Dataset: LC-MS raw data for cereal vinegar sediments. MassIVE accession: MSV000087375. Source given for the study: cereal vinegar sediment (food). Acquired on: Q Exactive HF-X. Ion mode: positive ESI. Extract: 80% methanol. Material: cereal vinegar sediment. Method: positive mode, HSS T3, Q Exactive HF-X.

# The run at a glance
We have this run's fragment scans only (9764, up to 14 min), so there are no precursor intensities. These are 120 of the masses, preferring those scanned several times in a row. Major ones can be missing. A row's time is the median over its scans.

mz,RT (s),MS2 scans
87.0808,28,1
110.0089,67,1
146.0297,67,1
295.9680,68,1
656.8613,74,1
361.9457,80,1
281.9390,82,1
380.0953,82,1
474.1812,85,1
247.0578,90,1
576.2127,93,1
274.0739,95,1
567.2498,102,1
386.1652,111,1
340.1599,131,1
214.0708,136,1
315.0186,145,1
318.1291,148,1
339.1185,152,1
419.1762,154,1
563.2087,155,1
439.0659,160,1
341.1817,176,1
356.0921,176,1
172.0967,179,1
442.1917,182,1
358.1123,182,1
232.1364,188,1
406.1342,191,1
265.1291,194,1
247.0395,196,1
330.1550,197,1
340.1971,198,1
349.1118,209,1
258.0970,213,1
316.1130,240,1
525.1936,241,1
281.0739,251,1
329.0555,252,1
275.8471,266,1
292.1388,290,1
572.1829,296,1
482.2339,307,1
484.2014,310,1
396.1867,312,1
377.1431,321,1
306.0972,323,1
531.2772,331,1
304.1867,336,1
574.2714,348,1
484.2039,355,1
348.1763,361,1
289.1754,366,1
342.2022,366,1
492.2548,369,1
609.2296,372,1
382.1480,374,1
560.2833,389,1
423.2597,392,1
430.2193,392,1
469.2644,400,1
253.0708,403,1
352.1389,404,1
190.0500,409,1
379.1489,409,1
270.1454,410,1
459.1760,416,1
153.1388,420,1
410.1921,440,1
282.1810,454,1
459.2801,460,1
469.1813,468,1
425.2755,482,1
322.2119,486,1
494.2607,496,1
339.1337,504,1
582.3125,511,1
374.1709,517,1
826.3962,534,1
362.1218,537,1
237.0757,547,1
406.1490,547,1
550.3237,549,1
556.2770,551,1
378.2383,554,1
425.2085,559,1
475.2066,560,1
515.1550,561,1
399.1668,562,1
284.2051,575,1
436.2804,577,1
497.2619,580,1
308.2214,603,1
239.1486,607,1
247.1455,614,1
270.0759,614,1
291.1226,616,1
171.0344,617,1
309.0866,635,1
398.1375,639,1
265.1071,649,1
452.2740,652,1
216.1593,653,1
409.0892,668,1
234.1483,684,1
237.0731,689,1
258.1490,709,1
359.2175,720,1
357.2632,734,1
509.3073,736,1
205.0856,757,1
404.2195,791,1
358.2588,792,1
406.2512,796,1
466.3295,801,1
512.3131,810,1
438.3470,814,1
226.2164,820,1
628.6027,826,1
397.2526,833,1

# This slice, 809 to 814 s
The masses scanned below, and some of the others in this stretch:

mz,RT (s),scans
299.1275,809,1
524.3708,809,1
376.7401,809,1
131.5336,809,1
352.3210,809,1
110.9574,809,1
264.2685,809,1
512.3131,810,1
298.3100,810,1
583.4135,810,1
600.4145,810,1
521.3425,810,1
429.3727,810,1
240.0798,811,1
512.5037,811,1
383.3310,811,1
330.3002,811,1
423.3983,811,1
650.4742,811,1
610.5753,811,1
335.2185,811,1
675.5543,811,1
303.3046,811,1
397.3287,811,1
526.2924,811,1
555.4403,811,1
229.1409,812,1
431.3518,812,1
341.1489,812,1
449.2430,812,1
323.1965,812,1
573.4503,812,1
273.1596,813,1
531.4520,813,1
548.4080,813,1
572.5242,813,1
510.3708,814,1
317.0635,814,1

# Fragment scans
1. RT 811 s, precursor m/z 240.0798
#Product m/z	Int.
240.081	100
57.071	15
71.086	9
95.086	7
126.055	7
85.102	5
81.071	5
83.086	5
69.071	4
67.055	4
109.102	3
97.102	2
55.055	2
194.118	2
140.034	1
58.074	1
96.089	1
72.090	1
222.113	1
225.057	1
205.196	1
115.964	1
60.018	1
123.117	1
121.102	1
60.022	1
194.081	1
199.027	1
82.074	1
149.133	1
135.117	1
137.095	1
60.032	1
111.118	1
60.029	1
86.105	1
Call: Formula candidates: C10H14N3O2S+ 0.79. Top candidate: [M+H]+ of C10H13N3O2S. Under C10H14N3O2S+: fragments: 126.055 C6H8NO2+, 121.102 C9H13+, 109.102 C8H13+, 97.102 C7H13+, 95.086 C7H11+, 83.086 C6H11+, 81.071 C6H9+, 71.086 C5H11+, 69.071 C5H9+, 67.055 C5H7+, 57.071 C4H9+, 55.055 C4H7+. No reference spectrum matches.

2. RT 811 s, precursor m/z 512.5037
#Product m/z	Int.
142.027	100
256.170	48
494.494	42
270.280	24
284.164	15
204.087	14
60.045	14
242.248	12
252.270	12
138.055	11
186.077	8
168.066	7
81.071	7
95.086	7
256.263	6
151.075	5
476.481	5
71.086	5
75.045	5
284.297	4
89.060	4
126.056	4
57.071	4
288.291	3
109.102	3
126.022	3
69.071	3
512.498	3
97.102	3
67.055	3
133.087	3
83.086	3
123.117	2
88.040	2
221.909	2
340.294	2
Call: Ion formula C32H66NO3+; adduct and structure open.

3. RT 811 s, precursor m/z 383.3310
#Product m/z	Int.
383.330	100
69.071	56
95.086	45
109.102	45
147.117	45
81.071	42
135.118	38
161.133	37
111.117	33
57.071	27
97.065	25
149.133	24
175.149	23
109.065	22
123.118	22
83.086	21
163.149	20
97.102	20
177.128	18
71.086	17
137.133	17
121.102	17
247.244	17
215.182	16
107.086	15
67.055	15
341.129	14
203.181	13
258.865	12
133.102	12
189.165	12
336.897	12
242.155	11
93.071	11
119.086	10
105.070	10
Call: Ion formula C27H43O+; adduct and structure open. Estimated probability 1.00. Class: Steroids and steroid derivatives.
Fragment ions:
- 383.330 = C27H43O+ precursor
- 247.244 = C18H31+
- 203.181 = C15H23+
- 189.165 = C14H21+
- 177.128 = C12H17O+
- 175.149 = C13H19+
- 163.149 = C12H19+
- 161.133 = C12H17+
- 149.133 = C11H17+
- 147.117 = C11H15+
- 137.133 = C10H17+
- 135.118 = C10H15+
- 133.102 = C10H13+
- 123.118 = C9H15+
- 121.102 = C9H13+
- 119.086 = C9H11+
- 111.117 = C8H15+
- 109.102 = C8H13+
- 109.065 = C7H9O+
- 107.086 = C8H11+
- 105.070 = C8H9+
- 97.102 = C7H13+
- 97.065 = C6H9O+
- 95.086 = C7H11+
- 93.071 = C7H9+
- 83.086 = C6H11+
- 81.071 = C6H9+
- 71.086 = C5H11+
- 69.071 = C5H9+
- 67.055 = C5H7+
- 57.071 = C4H9+

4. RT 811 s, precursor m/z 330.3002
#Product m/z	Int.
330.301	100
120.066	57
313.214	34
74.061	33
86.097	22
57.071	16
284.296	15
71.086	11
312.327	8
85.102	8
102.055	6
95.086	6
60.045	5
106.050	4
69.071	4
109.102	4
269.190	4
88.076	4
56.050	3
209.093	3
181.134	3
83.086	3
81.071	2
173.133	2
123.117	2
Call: [M+H]+ of C19H39NO3; probably CCCCCCCCCCCCCCCNC(C(=O)O)C(C)O or a near isomer. Estimated probability 0.76.
Ranked candidates for C19H39NO3 [M+H]+:
- 18% CCCCCCCCCCCCCCCNC(C(=O)O)C(C)O
- 82% none of these
Fragment ions:
- 330.301 = C19H40NO3+ precursor
- 284.296 = C18H38NO+ loss of CH2O2
- 173.133 = C13H17+
- 120.066 = C4H10NO3+
- 109.102 = C8H13+
- 106.050 = C3H8NO3+
- 102.055 = C4H8NO2+
- 95.086 = C7H11+
- 88.076 = C4H10NO+
- 86.097 = C5H12N+
- 85.102 = C6H13+
- 83.086 = C6H11+
- 81.071 = C6H9+
- 74.061 = C3H8NO+
- 71.086 = C5H11+
- 69.071 = C5H9+
- 60.045 = C2H6NO+
- 57.071 = C4H9+
- 56.050 = C3H6N+

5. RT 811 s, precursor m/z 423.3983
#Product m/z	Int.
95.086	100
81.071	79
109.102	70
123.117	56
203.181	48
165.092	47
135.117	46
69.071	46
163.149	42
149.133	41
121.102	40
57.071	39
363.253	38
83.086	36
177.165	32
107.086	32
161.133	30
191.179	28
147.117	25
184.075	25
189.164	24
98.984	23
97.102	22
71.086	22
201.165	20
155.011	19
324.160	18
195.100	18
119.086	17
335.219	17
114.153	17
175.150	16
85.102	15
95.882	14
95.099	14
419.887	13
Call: Ion formula C31H51+; adduct and structure open. Estimated probability 0.92.
Fragment ions:
- 203.181 = C15H23+
- 201.165 = C15H21+
- 191.179 = C14H23+
- 189.164 = C14H21+
- 177.165 = C13H21+
- 175.150 = C13H19+
- 163.149 = C12H19+
- 161.133 = C12H17+
- 149.133 = C11H17+
- 147.117 = C11H15+
- 135.117 = C10H15+
- 123.117 = C9H15+
- 121.102 = C9H13+
- 119.086 = C9H11+
- 109.102 = C8H13+
- 107.086 = C8H11+
- 97.102 = C7H13+
- 95.086 = C7H11+
- 85.102 = C6H13+
- 83.086 = C6H11+
- 81.071 = C6H9+
- 71.086 = C5H11+
- 69.071 = C5H9+
- 57.071 = C4H9+

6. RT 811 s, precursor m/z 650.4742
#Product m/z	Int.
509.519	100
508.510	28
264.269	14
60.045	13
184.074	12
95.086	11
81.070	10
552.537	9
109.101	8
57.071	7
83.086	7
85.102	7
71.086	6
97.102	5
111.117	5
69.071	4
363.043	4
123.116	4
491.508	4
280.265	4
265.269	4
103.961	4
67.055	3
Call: Ion formula C34H69NO8P+; adduct and structure open. Estimated probability 0.94. Class: Glycerophospholipids. A better scan would help confirm this.
Fragment ions:
- 508.510 = C33H66NO2+
- 184.074 = C5H15NO4P+
- 123.116 = C9H15+
- 111.117 = C8H15+
- 109.101 = C8H13+
- 97.102 = C7H13+
- 95.086 = C7H11+
- 85.102 = C6H13+
- 83.086 = C6H11+
- 81.070 = C6H9+
- 71.086 = C5H11+
- 69.071 = C5H9+
- 60.045 = C2H6NO+
- 57.071 = C4H9+

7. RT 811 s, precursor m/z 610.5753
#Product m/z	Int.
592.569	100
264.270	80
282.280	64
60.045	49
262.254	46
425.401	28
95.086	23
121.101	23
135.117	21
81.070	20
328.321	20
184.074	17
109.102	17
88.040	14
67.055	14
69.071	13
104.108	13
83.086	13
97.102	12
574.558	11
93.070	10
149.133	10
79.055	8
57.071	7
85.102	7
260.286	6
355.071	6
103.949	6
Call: Likely the lipid Cer 38:1;O3 (C38H75NO4, [M+H]+). Estimated probability 0.89.
Fragment ions:
- 592.569 = C38H74NO3+ loss of H2O
- 574.558 = C38H72NO2+ loss of 2 H2O
- 425.401 = C27H53O3+
- 328.321 = C20H42NO2+
- 282.280 = C18H36NO+
- 264.270 = C18H34N+
- 262.254 = C18H32N+
- 149.133 = C11H17+
- 135.117 = C10H15+
- 121.101 = C9H13+
- 109.102 = C8H13+
- 104.108 = C5H14NO+
- 97.102 = C7H13+
- 95.086 = C7H11+
- 93.070 = C7H9+
- 88.040 = C3H6NO2+
- 85.102 = C6H13+
- 83.086 = C6H11+
- 81.070 = C6H9+
- 79.055 = C6H7+
- 69.071 = C5H9+
- 67.055 = C5H7+
- 60.045 = C2H6NO+
- 57.071 = C4H9+

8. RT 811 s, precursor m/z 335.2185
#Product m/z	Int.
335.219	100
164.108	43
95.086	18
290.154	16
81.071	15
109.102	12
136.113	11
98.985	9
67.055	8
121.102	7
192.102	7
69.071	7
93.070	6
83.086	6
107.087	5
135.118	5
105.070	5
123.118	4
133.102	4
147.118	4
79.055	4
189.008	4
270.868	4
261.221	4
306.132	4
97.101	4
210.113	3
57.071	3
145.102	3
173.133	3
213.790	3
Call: Best ion formula, uncertain: C18H32NaO4+. A better scan would help confirm this. Estimated probability 0.78.
Fragment ions:
- 335.219 = C18H32NaO4+ precursor
- 173.133 = C13H17+
- 147.118 = C11H15+
- 145.102 = C11H13+
- 135.118 = C10H15+
- 133.102 = C10H13+
- 123.118 = C9H15+
- 121.102 = C9H13+
- 109.102 = C8H13+
- 107.087 = C8H11+
- 105.070 = C8H9+
- 97.101 = C7H13+
- 95.086 = C7H11+
- 93.070 = C7H9+
- 83.086 = C6H11+
- 81.071 = C6H9+
- 79.055 = C6H7+
- 69.071 = C5H9+
- 67.055 = C5H7+
- 57.071 = C4H9+

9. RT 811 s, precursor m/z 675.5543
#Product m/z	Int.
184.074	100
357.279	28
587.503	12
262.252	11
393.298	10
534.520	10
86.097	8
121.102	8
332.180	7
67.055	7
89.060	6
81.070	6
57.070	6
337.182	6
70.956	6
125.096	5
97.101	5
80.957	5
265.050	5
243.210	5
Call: Fragments with one fitting formula: 125.096 C8H13O+, 121.102 C9H13+, 89.060 C4H9O2+, 86.097 C5H12N+, 81.070 C6H9+, 67.055 C5H7+, 57.070 C4H9+. Formula: undetermined. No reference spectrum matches.

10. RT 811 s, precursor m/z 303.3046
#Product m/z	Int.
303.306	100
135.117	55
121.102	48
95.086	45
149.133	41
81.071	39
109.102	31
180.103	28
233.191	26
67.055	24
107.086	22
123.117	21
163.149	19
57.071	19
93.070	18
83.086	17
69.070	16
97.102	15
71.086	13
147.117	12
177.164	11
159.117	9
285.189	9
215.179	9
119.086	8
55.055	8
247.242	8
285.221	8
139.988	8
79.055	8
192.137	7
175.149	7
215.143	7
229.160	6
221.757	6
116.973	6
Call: Ion formula C22H39+; adduct and structure open. Estimated probability 0.98.
Ranked candidates for C22H40O [M+H-H2O]+:
- 5% 2-ethyl-3-[(2Z,5Z)-octadeca-2,5-dienyl]oxirane, CCCCCCCCCCCCC=CCC=CCC1OC1CC
- 3% CCC=CCC=CCC=CC(O)CCCCCCCCCCC (in silico)
- 3% 2-dodecyl-3-[(2Z,5Z)-octa-2,5-dienyl]oxirane, CCC=CCC=CCC1OC1CCCCCCCCCCCC
- 89% none of these
Fragment ions:
- 303.306 = C22H39+ precursor
- 247.242 = C18H31+ loss of C4H8
- 177.164 = C13H21+
- 175.149 = C13H19+
- 163.149 = C12H19+
- 149.133 = C11H17+
- 147.117 = C11H15+
- 135.117 = C10H15+
- 123.117 = C9H15+
- 121.102 = C9H13+
- 119.086 = C9H11+
- 109.102 = C8H13+
- 107.086 = C8H11+
- 97.102 = C7H13+
- 95.086 = C7H11+
- 93.070 = C7H9+
- 83.086 = C6H11+
- 81.071 = C6H9+
- 79.055 = C6H7+
- 71.086 = C5H11+
- 69.070 = C5H9+
- 67.055 = C5H7+
- 57.071 = C4H9+
- 55.055 = C4H7+

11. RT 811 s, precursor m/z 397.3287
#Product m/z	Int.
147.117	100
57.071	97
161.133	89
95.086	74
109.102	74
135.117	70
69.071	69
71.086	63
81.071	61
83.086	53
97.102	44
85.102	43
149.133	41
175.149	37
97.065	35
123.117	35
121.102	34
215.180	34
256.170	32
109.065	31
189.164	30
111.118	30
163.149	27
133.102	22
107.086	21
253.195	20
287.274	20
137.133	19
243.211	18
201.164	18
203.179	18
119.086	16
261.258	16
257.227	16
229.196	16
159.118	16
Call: Fragments with one fitting formula: 163.149 C12H19+, 161.133 C12H17+, 159.118 C12H15+, 149.133 C11H17+, 147.117 C11H15+, 137.133 C10H17+, 135.117 C10H15+, 133.102 C10H13+, 123.117 C9H15+, 121.102 C9H13+, 119.086 C9H11+, 111.118 C8H15+, 109.102 C8H13+, 109.065 C7H9O+, 107.086 C8H11+, 97.102 C7H13+, 97.065 C6H9O+, 95.086 C7H11+, 85.102 C6H13+, 83.086 C6H11+, 81.071 C6H9+, 71.086 C5H11+, 69.071 C5H9+, 57.071 C4H9+. Formula candidates: C22H46NaO4+ 0.11. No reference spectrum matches.

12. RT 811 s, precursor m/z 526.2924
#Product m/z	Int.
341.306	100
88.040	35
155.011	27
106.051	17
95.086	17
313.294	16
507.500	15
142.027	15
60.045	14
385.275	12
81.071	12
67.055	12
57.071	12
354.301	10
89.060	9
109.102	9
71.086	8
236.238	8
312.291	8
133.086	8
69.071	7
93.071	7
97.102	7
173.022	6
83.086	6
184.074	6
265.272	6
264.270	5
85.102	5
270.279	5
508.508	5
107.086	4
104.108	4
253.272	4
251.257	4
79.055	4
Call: Mass differences fit C2H8NO4P to 385.275. Formula candidates: C27H45NO7P+ 0.78. Top candidate: [M+H]+ of C27H44NO7P. Under C27H45NO7P+: peaks explained: 354.301 C21H40NO3+, 341.306 C21H41O3+, 312.291 C19H38NO2+, 264.270 C18H34N+, 236.238 C16H30N+, 184.074 C5H15NO4P+, 173.022 C3H10O6P+, 155.011 C3H8O5P+, 142.027 C2H9NO4P+, 109.102 C8H13+, 107.086 C8H11+, 106.051 C3H8NO3+, 97.102 C7H13+, 95.086 C7H11+, 93.071 C7H9+, 88.040 C3H6NO2+, 85.102 C6H13+, 83.086 C6H11+, 81.071 C6H9+, 71.086 C5H11+, 69.071 C5H9+, 67.055 C5H7+, 60.045 C2H6NO+, 57.071 C4H9+. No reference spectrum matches.

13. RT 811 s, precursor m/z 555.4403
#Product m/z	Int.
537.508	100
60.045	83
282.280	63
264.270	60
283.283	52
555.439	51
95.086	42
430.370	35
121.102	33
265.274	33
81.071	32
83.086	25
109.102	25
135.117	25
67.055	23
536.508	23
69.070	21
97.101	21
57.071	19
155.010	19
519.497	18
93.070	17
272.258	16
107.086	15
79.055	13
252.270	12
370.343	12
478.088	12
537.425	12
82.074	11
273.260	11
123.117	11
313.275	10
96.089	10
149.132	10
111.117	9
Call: Fragments with one fitting formula: 135.117 C10H15+, 123.117 C9H15+, 121.102 C9H13+, 111.117 C8H15+, 109.102 C8H13+, 107.086 C8H11+, 97.101 C7H13+, 95.086 C7H11+, 93.070 C7H9+, 83.086 C6H11+, 81.071 C6H9+, 79.055 C6H7+, 69.070 C5H9+, 67.055 C5H7+, 60.045 C2H6NO+, 57.071 C4H9+. Formula: undetermined. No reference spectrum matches.

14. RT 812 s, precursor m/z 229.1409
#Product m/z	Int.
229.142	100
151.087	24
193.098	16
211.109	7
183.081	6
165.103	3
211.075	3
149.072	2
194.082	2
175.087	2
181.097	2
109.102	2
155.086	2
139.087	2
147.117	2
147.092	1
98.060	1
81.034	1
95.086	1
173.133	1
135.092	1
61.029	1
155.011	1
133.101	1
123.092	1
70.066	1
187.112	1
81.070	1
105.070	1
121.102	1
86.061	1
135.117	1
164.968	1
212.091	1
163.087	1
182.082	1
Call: Fragments with one fitting formula: 135.092 C8H11N2+. Formula: undetermined. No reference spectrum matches.

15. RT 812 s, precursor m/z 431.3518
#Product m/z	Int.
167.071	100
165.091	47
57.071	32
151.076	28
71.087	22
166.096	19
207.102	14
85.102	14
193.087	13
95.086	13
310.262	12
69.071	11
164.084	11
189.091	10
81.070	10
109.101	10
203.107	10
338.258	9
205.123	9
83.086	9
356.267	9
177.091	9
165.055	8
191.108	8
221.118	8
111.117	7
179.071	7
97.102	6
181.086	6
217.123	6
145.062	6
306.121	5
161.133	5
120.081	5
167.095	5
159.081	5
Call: C28H47O3+; most likely C28H46O3 as [M+H]+. No structure assigned. Estimated probability 0.74.
Ranked candidates for C28H46O3 [M+H]+:
- 25% CC(=CCC1=C(O)C(C)=C(C)C(=O)C1=O)CCCC(C)CCCC(C)CCCC(C)C
- 19% CC1=C(C)C2=C(CCC(C)(CCCC(C)CCCC(C)CCCC(C)C)O2)C(=O)C1=O
- 3% 2-hexadecyl-2,7,8-trimethyl-3,4-dihydrochromene-5,6-dione, CCCCCCCCCCCCCCCCC1(C)CCC2=C(O1)C(C)=C(C)C(=O)C2=O
- 53% none of these
Fragment ions:
- 221.118 = C13H17O3+
- 217.123 = C14H17O2+
- 207.102 = C12H15O3+
- 205.123 = C13H17O2+
- 203.107 = C13H15O2+
- 193.087 = C11H13O3+
- 191.108 = C12H15O2+
- 189.091 = C12H13O2+
- 181.086 = C10H13O3+
- 179.071 = C10H11O3+
- 177.091 = C11H13O2+
- 167.071 = C9H11O3+
- 165.091 = C10H13O2+
- 165.055 = C9H9O3+
- 164.084 = C10H12O2+•
- 161.133 = C12H17+
- 159.081 = C11H11O+
- 151.076 = C9H11O2+
- 111.117 = C8H15+
- 109.101 = C8H13+
- 97.102 = C7H13+
- 95.086 = C7H11+
- 85.102 = C6H13+
- 83.086 = C6H11+
- 81.070 = C6H9+
- 71.087 = C5H11+
- 69.071 = C5H9+
- 57.071 = C4H9+

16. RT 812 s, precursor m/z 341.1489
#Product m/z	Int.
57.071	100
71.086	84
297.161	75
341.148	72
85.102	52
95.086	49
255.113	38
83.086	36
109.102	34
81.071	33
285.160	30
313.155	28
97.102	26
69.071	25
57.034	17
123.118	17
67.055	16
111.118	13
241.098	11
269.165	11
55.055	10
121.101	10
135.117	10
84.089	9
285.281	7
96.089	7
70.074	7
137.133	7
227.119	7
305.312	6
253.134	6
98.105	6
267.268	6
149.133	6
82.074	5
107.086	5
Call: Mass differences fit CO to 313.155, CO2 to 297.161. Formula candidates: C19H21N2O4+ 0.63. Top candidate: [M+H]+ of C19H20N2O4. Under C19H21N2O4+: fragment formulas: 297.161 C18H21N2O2+, 285.160 C17H21N2O2+, 269.165 C17H21N2O+, 253.134 C16H17N2O+, 241.098 C14H13N2O2+, 227.119 C14H15N2O+, 149.133 C11H17+, 135.117 C10H15+, 123.118 C9H15+, 121.101 C9H13+, 111.118 C8H15+, 109.102 C8H13+, 107.086 C8H11+, 97.102 C7H13+, 95.086 C7H11+, 85.102 C6H13+, 83.086 C6H11+, 81.071 C6H9+, 71.086 C5H11+, 69.071 C5H9+, 67.055 C5H7+, 57.071 C4H9+, 57.034 C3H5O+, 55.055 C4H7+. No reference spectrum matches.

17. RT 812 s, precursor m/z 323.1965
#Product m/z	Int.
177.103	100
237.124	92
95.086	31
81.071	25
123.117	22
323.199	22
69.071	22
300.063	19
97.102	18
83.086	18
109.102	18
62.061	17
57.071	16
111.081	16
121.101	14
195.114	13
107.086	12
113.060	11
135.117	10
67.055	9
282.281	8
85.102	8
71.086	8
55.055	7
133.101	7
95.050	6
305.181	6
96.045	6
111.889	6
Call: Best ion formula, uncertain: C17H27N2O4+. This spectrum alone may not be enough to confirm it. Estimated probability 0.74.
Ranked candidates for C17H26N2O4 [M+H]+:
- 12% CCCC(=O)NC(CCCCNCc1ccccc1O)C(=O)O (in silico)
- 88% none of these
Fragment ions:
- 323.199 = C17H27N2O4+ precursor
- 237.124 = C12H17N2O3+ loss of C5H10O
- 195.114 = C10H15N2O2+
- 177.103 = C10H13N2O+
- 135.117 = C10H15+
- 133.101 = C10H13+
- 123.117 = C9H15+
- 121.101 = C9H13+
- 113.060 = C6H9O2+
- 111.081 = C7H11O+
- 109.102 = C8H13+
- 107.086 = C8H11+
- 97.102 = C7H13+
- 96.045 = C5H6NO+
- 95.086 = C7H11+
- 95.050 = C6H7O+
- 85.102 = C6H13+
- 83.086 = C6H11+
- 81.071 = C6H9+
- 71.086 = C5H11+
- 69.071 = C5H9+
- 67.055 = C5H7+
- 62.061 = C2H8NO+
- 57.071 = C4H9+
- 55.055 = C4H7+

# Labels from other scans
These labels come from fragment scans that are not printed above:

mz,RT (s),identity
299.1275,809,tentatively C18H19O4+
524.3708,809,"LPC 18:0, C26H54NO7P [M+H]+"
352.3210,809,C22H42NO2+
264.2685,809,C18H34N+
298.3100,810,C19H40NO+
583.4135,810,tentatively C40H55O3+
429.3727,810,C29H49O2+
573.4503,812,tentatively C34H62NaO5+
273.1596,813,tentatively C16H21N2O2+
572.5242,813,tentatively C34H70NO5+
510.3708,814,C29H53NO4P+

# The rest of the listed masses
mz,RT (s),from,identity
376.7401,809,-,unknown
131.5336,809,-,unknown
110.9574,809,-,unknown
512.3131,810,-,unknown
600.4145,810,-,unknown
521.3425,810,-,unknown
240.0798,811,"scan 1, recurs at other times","unknown (perhaps background, or a peak's tail)"
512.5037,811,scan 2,probably C32H66NO3+
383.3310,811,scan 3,C27H43O+
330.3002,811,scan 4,"likely CCCCCCCCCCCCCCCNC(C(=O)O)C(C)O or an isomer, C19H39NO3 [M+H]+"
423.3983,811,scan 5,C31H51+
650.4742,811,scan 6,probably C34H69NO8P+
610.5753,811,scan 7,"likely Cer 38:1;O3, C38H75NO4 [M+H]+"
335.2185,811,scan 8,tentatively C18H32NaO4+
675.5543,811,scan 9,unknown
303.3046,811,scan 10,C22H39+
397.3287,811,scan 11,unknown
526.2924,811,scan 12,unknown
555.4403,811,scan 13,unknown
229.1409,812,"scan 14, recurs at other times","unknown (perhaps background, or a peak's tail)"
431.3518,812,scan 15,probably C28H46O3 [M+H]+
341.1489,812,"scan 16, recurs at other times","unknown (perhaps background, or a peak's tail)"
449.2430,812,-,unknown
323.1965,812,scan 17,tentatively C17H27N2O4+
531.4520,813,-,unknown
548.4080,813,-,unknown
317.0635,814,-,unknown